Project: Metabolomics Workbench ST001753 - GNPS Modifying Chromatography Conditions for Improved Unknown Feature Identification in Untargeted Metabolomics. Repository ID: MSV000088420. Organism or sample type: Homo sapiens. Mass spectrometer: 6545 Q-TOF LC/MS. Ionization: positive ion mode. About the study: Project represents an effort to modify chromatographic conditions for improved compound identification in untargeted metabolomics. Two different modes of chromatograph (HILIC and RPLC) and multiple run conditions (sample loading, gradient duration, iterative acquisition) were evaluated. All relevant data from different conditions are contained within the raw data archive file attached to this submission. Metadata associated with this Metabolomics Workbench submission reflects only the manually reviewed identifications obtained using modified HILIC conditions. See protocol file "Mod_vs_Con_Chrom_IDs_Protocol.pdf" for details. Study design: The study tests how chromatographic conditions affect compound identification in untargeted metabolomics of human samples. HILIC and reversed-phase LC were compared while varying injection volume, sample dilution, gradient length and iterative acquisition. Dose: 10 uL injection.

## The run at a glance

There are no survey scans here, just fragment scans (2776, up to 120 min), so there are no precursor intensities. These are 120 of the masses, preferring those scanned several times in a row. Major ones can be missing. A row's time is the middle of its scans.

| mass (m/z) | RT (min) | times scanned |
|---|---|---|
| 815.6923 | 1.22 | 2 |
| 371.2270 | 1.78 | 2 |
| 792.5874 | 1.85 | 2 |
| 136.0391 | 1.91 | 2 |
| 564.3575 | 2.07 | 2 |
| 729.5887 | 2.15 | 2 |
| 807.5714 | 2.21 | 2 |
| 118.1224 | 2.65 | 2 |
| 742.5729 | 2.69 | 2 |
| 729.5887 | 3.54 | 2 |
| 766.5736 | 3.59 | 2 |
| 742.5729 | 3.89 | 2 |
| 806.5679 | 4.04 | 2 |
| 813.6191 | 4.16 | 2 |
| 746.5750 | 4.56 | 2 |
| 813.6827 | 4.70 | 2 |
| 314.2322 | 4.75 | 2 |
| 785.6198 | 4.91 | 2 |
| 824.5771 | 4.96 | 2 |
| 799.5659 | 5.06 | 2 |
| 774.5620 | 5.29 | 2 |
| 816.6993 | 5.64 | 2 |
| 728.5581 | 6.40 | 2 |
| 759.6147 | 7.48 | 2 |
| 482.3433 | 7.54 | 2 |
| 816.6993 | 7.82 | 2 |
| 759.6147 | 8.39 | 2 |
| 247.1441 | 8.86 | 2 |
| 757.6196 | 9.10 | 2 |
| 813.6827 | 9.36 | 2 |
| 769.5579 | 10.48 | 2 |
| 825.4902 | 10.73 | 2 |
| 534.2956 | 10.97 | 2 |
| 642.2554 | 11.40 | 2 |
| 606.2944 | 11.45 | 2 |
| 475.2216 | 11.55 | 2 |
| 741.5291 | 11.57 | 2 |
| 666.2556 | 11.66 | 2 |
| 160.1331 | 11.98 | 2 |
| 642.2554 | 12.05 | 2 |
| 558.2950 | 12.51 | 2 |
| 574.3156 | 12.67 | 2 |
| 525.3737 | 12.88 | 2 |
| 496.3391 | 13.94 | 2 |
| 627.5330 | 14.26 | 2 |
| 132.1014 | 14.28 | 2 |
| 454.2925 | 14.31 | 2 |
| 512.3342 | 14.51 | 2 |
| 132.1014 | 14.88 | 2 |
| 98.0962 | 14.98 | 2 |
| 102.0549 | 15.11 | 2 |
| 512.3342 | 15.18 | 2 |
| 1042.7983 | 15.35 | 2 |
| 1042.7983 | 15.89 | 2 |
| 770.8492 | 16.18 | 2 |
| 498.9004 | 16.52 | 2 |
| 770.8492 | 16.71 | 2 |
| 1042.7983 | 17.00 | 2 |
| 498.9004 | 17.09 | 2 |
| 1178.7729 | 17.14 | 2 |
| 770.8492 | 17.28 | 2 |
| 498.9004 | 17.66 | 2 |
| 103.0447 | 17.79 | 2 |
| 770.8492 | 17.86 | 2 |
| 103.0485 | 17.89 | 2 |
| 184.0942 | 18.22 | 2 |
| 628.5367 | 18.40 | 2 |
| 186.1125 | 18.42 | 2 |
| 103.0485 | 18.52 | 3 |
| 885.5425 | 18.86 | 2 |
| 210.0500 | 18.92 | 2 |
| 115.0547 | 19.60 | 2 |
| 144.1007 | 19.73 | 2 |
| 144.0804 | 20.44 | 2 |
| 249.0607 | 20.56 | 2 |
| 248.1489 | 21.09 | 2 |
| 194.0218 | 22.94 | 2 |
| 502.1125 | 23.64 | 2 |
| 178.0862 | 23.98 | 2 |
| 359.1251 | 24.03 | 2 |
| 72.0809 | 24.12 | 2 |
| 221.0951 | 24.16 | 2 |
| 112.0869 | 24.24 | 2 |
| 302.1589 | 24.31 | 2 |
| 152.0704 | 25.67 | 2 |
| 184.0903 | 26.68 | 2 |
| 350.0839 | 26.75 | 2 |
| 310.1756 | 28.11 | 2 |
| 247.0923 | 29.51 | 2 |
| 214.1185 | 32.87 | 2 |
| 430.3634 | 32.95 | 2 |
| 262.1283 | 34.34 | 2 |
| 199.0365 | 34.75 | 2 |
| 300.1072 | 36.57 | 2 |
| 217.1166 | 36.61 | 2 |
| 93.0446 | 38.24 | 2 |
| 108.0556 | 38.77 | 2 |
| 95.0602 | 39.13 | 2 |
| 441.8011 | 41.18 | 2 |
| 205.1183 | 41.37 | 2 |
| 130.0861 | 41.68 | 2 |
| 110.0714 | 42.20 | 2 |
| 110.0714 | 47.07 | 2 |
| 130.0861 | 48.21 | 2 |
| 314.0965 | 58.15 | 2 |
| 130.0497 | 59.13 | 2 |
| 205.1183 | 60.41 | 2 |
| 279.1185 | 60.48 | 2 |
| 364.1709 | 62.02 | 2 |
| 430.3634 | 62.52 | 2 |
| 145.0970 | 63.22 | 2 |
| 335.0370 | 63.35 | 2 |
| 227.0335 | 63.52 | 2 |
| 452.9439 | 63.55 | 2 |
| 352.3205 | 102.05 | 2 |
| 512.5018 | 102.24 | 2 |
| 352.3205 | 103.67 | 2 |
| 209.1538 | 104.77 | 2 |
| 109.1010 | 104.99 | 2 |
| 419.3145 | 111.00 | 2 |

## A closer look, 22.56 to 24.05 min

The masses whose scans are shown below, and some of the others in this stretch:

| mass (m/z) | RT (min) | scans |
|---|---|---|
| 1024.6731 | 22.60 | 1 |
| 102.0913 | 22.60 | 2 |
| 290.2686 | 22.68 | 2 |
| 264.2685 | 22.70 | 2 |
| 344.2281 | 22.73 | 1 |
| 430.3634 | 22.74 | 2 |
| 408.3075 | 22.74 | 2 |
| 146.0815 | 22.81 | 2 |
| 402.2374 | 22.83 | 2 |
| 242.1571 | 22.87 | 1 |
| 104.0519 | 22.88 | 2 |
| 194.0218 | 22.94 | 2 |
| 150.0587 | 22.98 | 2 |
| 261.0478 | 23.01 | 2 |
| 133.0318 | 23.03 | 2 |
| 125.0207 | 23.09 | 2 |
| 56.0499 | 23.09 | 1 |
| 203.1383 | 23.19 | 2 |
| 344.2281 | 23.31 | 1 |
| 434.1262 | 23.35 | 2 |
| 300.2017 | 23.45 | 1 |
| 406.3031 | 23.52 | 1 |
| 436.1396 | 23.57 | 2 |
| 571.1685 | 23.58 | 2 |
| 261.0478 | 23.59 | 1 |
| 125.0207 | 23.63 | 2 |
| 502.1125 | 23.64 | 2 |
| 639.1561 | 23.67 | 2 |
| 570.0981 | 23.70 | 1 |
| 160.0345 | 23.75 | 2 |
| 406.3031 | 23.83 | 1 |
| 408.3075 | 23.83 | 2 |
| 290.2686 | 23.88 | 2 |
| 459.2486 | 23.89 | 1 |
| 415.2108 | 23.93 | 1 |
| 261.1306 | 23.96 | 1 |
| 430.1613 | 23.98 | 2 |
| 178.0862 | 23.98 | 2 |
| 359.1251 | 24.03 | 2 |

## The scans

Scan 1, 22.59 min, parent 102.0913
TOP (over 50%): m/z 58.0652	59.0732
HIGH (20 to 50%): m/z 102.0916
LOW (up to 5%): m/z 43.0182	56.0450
Likely Glycine betaine aldehyde, C[N+](C)(C)CC=O or a close isomer (C5H12NO, [M]+). Class: Organonitrogen compounds.
Structure candidates for C5H12NO [M]+, most likely first: 47% Glycine betaine aldehyde, C[N+](C)(C)CC=O | 53% other
Peak assignments: 102.0916 precursor | 58.0652 C3H8N+ (C2H4O lost)

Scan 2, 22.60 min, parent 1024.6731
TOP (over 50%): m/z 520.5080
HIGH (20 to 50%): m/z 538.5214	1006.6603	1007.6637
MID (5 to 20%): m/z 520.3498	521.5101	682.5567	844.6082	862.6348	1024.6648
Best ion formula, uncertain: C52H98NO18+. A better scan would help confirm this. Much of the strong signal is not assigned to this ion.

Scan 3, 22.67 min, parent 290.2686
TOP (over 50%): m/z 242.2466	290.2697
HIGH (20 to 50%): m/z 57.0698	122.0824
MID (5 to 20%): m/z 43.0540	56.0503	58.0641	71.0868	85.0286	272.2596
Composition C16H36NO3+; not identified further. A better scan would help confirm this.
Peak assignments: 290.2697 precursor | 242.2466 C15H32NO+ (CH4O2 lost) | 85.0286 C4H5O2+ | 58.0641 C3H8N+ | 57.0698 C4H9+ | 56.0503 C3H6N+ | 43.0540 C3H7+

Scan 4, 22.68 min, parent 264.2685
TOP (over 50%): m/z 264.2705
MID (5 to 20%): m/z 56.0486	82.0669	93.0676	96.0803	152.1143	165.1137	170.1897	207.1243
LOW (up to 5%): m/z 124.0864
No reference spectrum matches. No formula scored well. Low-mass fragments fit 170.1897 C11H24N+, 96.0803 C6H10N+.

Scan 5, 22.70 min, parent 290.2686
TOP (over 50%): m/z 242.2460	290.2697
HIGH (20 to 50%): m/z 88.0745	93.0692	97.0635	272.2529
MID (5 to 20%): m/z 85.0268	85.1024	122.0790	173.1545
Composition C16H36NO3+; not identified further.

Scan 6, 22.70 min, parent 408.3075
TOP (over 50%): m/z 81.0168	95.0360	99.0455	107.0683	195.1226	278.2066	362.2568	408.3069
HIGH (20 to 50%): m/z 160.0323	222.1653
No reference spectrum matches. No formula scored well.

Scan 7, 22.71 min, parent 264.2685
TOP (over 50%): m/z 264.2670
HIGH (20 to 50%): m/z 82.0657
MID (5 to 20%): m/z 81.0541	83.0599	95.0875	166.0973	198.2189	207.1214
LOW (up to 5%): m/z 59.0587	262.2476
Best ion formula, uncertain: C18H34N+.

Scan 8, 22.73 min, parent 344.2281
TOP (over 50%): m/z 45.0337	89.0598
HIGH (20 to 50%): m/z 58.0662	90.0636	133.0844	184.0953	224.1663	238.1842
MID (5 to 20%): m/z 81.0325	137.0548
heptaethylene glycol, OCCOCCOCCOCCOCCOCCOCCO; C14H30O8, [M+NH4]+. No standard was run. Class: Organooxygen compounds. A better scan would help confirm this.
Structure candidates for C14H30O8 [M+NH4]+, most likely first: 90% heptaethylene glycol, OCCOCCOCCOCCOCCOCCOCCO | 10% other
Peak assignments: 89.0598 C4H9O2+ | 81.0325 C5H5O+ | 45.0337 C2H5O+

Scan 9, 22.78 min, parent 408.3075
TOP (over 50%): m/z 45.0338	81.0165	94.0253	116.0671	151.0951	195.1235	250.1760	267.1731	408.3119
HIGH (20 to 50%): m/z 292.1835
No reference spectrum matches. No formula scored well. Low-mass fragments fit 45.0338 C2H5O+.

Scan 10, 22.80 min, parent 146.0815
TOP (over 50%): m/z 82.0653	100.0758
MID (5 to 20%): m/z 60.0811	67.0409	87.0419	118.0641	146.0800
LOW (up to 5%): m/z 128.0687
C6H12NO3+; most likely C6H11NO3 as [M+H]+. No structure assigned. Class: Carboxylic acids and derivatives.
Structure candidates for C6H11NO3 [M+H]+, most likely first: 24% CN1CC(O)CC1C(=O)O | 9% O=C(O)C1CCC(O)CN1 | 67% other
Peak assignments: 146.0800 precursor | 100.0758 C5H10NO+ (CH2O2 lost) | 82.0653 C5H8N+ (CH2O2 + H2O lost) | 60.0811 C3H10N+ (C3H2O3 lost)

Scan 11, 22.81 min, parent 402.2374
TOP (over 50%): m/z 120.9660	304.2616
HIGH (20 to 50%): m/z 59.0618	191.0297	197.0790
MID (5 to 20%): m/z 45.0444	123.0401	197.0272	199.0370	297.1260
Best ion formula, uncertain: C18H38NNaO5P+.

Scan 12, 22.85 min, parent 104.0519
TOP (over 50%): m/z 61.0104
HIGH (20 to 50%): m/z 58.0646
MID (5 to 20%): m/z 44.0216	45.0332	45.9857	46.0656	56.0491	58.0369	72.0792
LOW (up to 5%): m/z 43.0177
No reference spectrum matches. No formula scored well. Mass differences fit CH4S to 56.0491. Low-mass fragments fit 58.0646 C3H8N+, 56.0491 C3H6N+, 46.0656 C2H8N+.

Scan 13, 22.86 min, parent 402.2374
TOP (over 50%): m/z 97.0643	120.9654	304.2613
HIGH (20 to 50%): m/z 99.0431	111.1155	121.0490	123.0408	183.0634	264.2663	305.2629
Best ion formula, uncertain: C18H38NNaO5P+.

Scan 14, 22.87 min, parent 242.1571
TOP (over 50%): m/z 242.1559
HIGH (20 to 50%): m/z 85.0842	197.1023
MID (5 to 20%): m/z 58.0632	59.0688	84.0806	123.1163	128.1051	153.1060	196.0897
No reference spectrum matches. No formula scored well. Low-mass fragments fit 123.1163 C9H15+, 84.0806 C5H10N+. Possible markers: 84.0806 (lysine or pipecolate immonium).

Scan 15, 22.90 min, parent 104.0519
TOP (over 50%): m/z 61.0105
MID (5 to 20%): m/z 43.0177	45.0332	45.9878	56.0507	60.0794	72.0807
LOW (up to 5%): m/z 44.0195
Best ion formula, uncertain: C4H10NS+.
Peak assignments: 72.0807 C4H10N+ (S lost) | 61.0105 C2H5S+ (C2H5N lost)

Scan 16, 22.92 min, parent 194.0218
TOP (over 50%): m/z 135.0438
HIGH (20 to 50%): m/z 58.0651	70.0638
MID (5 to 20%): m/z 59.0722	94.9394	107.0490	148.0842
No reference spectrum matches. No formula scored well. Low-mass fragments fit 58.0651 C3H8N+.

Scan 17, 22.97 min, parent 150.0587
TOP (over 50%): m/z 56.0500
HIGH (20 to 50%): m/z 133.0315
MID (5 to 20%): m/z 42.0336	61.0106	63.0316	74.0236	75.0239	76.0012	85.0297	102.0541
C5H11NO2S, [M+H]+: Methionine or an isomer (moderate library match). CSCCC(N)C(=O)O. (Carboxylic acids and derivatives).
Peak assignments: 133.0315 C5H9O2S+ (NH3 lost) | 102.0541 C4H8NO2+ (CH4S lost) | 74.0236 C2H4NO2+ (C3H8S lost) | 61.0106 C2H5S+ (C3H7NO2 lost) | 56.0500 C3H6N+ (C2H6O2S lost)

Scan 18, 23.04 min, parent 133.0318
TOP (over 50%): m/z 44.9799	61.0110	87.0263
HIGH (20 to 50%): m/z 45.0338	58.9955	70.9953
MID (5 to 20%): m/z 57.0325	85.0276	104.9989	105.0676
Comes out with scan 17, and together they fit one molecule, C5H11NO2S, as [M+H]+ there and [M+H-NH3]+ here. So this ion is probably C5H9O2S+.
Structure candidates for C5H8O2S [M+H]+, most likely first: 23% 3-methylsulfanyloxolan-2-one, CSC1CCOC1=O | 77% other
Peak assignments: 87.0263 C4H7S+ (CH2O2 lost) | 85.0276 C4H5O2+ (CH4S lost) | 70.9953 C3H3S+ (C2H6O2 lost) | 61.0110 C2H5S+ (C3H4O2 lost) | 58.9955 C2H3S+ (C3H6O2 lost) | 57.0325 C3H5O+ (C2H4OS lost) | 45.0338 C2H5O+ (C3H4OS lost) | 44.9799 CHS+ (C4H8O2 lost)

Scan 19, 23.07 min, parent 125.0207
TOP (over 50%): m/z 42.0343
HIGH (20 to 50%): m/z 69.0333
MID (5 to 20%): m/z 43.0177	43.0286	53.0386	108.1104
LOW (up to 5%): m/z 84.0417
Composition C4H6NaO3+; not identified further. This ion alone may not settle the call. Much of the strong signal is not assigned to this ion.

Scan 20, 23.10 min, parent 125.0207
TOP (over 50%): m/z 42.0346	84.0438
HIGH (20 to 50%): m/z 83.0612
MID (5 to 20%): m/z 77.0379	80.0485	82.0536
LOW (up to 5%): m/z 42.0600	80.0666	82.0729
Composition C4H6NaO3+; not identified further. This ion alone may not settle the call. Much of the strong signal is not assigned to this ion.

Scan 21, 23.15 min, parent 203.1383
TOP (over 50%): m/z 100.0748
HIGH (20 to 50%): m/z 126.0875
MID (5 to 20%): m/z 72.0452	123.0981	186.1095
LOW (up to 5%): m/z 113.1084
Best ion formula, uncertain: C9H19N2O3+. This spectrum alone may not be enough to confirm it.
Structure candidates for C9H18N2O3 [M+H]+, most likely first: 47% N-Acetylisoputreanine, CC(=O)NCCCNCCCC(=O)O | 53% other
Peak assignments: 100.0748 C5H10NO+ (C4H9NO2 lost) | 72.0452 C3H6NO+ (C6H13NO2 lost)

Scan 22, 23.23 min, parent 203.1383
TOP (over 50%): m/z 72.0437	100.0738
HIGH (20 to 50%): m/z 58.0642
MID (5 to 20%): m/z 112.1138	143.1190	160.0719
Best ion formula, uncertain: C9H19N2O3+. This spectrum alone may not be enough to confirm it. Much of the strong signal is not assigned to this ion.

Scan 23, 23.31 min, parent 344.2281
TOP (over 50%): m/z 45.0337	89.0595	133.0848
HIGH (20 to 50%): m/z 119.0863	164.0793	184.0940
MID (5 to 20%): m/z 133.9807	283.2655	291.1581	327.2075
Likely heptaethylene glycol, OCCOCCOCCOCCOCCOCCOCCO (C14H30O8, [M+NH4]+). Class: Organooxygen compounds. A better scan would help confirm this.
Structure candidates for C14H30O8 [M+NH4]+, most likely first: 88% heptaethylene glycol, OCCOCCOCCOCCOCCOCCOCCO | 12% other
Peak assignments: 133.0848 C6H13O3+ | 119.0863 C9H11+ | 89.0595 C4H9O2+ | 45.0337 C2H5O+

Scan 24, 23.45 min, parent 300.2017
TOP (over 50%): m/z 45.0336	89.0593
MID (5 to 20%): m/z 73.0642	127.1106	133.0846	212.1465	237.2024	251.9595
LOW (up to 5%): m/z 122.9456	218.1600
Likely Hexaethylene glycol, OCCOCCOCCOCCOCCOCCO (C12H26O7, [M+NH4]+).
Structure candidates for C12H26O7 [M+NH4]+, most likely first: 87% Hexaethylene glycol, OCCOCCOCCOCCOCCOCCO | 13% other
Peak assignments: 127.1106 C8H15O+ | 89.0593 C4H9O2+ | 73.0642 C4H9O+ | 45.0336 C2H5O+

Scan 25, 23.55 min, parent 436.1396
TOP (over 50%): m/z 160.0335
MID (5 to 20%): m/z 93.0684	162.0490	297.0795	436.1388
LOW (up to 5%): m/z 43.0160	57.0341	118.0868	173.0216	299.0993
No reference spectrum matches. No formula scored well.

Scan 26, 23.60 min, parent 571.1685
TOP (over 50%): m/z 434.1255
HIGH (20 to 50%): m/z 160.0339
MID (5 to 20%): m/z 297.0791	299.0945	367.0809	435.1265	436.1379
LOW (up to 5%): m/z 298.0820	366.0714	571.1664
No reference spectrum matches. Ranked ion formulas (unconfirmed): C29H28N2NaO9+ 0.10.

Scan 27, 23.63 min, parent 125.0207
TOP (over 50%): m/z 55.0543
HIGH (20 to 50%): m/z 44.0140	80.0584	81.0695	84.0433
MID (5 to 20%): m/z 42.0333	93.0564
Best ion formula, uncertain: C4H6NaO3+. A better scan would help confirm this. Much of the strong signal is not assigned to this ion.

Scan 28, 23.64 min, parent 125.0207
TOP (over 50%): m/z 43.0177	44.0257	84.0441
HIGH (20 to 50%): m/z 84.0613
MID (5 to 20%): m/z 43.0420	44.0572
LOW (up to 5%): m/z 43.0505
Best ion formula, uncertain: C4H6NaO3+. A better scan would help confirm this.
Structure candidates for C4H6O3 [M+Na]+, most likely first: 14% Acetoacetic acid, CC(=O)CC(=O)O | 3% Acetic anhydride, CC(=O)OC(C)=O | 3% Methyl pyruvate, COC(=O)C(C)=O | 80% other
Peak assignments: 43.0177 C2H3O+ (C2H3NaO2 lost)

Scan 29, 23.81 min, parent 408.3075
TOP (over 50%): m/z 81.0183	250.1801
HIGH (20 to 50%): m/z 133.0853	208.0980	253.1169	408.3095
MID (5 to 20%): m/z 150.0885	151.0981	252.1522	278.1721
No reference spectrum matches. No formula scored well.

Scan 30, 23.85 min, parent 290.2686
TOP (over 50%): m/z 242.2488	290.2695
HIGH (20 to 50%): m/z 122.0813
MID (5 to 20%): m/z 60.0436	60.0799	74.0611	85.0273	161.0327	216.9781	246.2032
Best ion formula, uncertain: C16H36NO3+.

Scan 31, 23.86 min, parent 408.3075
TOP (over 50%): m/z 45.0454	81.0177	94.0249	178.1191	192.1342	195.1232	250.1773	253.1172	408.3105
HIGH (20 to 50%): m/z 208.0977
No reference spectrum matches. No formula scored well.

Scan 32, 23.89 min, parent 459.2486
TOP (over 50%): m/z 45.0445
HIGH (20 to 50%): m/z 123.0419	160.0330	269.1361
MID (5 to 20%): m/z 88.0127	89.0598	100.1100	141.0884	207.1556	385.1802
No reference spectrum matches. No formula scored well. Low-mass fragments fit 89.0598 C4H9O2+. Possible markers: 89.0598 (polyethylene glycol unit).

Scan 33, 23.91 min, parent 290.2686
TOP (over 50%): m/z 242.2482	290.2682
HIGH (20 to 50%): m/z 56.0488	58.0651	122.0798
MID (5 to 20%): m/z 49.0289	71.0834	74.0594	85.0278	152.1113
Best ion formula, uncertain: C16H36NO3+.
Structure candidates, most likely first: 26% 16-hydroxypalmitic acid, O=C(O)CCCCCCCCCCCCCCCO as [M+NH4]+ | 7% hydroxyhexadecanoate, CCCCCCCCCCCCCCC(O)C(=O)O as [M+NH4]+ | 5% N,N-bis(2-hydroxyethyl)dodecan-1-amine oxide, CCCCCCCCCCCC[N+]([O-])(CCO)CCO as [M+H]+ | 62% other
Peak assignments: 290.2682 precursor | 242.2482 C15H32NO+ (CH4O2 lost) | 85.0278 C4H5O2+ | 74.0594 C3H8NO+ | 58.0651 C3H8N+ | 56.0488 C3H6N+ | 49.0289 CH5O2+

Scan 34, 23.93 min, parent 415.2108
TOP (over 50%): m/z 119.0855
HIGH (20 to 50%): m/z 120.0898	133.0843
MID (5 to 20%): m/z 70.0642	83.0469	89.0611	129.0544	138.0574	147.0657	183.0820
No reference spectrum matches. No formula scored well. Low-mass fragments fit 129.0544 C6H9O3+, 119.0855 C9H11+.

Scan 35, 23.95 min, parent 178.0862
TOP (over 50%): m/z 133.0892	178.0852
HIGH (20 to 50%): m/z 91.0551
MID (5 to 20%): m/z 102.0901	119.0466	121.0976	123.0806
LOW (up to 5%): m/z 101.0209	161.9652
C10H12NO2+; most likely C10H11NO2 as [M+H]+. No structure assigned.
Peak assignments: 178.0852 precursor | 133.0892 C9H11N+• | 123.0806 C8H11O+ (C2HNO lost)

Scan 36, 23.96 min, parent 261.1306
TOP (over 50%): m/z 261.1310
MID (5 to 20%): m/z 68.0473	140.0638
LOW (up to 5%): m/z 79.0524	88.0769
Composition C10H22NaO6+; not identified further. This ion alone may not settle the call.

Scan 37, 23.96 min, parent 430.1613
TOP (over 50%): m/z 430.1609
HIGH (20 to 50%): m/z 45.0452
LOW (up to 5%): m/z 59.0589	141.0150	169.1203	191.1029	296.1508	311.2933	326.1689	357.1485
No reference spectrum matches. Ranked ion formulas (unconfirmed): C16H29N3NaO7S+ 0.14.

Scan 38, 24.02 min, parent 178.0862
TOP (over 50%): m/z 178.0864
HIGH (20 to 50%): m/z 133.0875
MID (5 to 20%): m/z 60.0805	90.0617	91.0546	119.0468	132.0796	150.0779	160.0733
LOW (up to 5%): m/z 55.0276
C10H12NO2+; most likely C10H11NO2 as [M+H]+. No structure assigned.
Structure candidates for C10H11NO2 [M+H]+, most likely first: 11% CN1CC23CC1C=CC2=CC(=O)O3 | 89% other
Peak assignments: 178.0864 precursor | 132.0796 C9H10N+ (CH2O2 lost) | 91.0546 C7H7+ (C3H5NO2 lost)

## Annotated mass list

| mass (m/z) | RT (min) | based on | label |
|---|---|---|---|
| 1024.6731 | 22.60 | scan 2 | tentatively C52H98NO18+ (the spectrum may be mixed) |
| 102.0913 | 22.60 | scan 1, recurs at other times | likely Glycine betaine aldehyde or an isomer, C5H12NO [M]+ (perhaps background, or a peak's tail) |
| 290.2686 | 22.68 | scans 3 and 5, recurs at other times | probably C16H36NO3+ (perhaps background, or a peak's tail) |
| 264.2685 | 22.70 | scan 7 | tentatively C18H34N+ |
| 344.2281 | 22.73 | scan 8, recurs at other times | likely heptaethylene glycol, C14H30O8 [M+NH4]+, usually a lab contaminant (perhaps background, or a peak's tail) |
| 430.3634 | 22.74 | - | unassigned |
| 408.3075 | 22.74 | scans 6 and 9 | unassigned |
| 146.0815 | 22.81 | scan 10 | probably C6H11NO3 [M+H]+ |
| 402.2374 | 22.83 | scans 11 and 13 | tentatively C18H38NNaO5P+ |
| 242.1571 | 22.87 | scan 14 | unassigned |
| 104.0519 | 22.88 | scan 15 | tentatively C4H10NS+ |
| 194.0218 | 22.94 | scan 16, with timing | probably [M+2Na-H]+ of the molecule that gives 150.0587 (tentatively Methionine or an isomer) |
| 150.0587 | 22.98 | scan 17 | tentatively Methionine or an isomer, C5H11NO2S [M+H]+ |
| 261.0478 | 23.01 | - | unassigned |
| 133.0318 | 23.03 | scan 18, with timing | probably [M+H-NH3]+ of the molecule that gives 150.0587 (tentatively Methionine or an isomer) |
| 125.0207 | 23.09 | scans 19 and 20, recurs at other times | probably C4H6NaO3+ (the spectrum may be mixed) (perhaps background, or a peak's tail) |
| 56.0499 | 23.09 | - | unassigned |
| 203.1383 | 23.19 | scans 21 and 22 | tentatively C9H19N2O3+ |
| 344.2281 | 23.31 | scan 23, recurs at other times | likely heptaethylene glycol, C14H30O8 [M+NH4]+, usually a lab contaminant (perhaps background, or a peak's tail) |
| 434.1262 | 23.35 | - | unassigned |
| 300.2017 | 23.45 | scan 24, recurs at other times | likely Hexaethylene glycol, C12H26O7 [M+NH4]+, usually a lab contaminant (perhaps background, or a peak's tail) |
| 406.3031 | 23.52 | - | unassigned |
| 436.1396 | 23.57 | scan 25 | unassigned |
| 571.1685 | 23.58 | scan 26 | unassigned |
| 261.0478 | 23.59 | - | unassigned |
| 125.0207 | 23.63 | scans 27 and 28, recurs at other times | tentatively C4H6NaO3+ (the spectrum may be mixed) (perhaps background, or a peak's tail) |
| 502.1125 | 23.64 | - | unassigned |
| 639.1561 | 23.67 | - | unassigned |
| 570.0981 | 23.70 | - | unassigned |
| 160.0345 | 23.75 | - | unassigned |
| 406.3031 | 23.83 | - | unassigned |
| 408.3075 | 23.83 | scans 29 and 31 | unassigned |
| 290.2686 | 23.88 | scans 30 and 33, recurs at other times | tentatively C16H36NO3+ (perhaps background, or a peak's tail) |
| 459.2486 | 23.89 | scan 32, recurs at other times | unassigned (perhaps background, or a peak's tail) |
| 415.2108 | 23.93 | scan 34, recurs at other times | unassigned (perhaps background, or a peak's tail) |
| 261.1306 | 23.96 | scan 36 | probably C10H22NaO6+ |
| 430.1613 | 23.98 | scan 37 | unassigned |
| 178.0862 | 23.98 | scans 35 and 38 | probably C10H11NO2 [M+H]+ |
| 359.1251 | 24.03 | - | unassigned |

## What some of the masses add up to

- At 22.98 min, 3 masses probably come from one molecule, tentatively Methionine or an isomer (C5H11NO2S): 150.0587 [M+H]+, 194.0218 [M+2Na-H]+ and 133.0318 [M+H-NH3]+.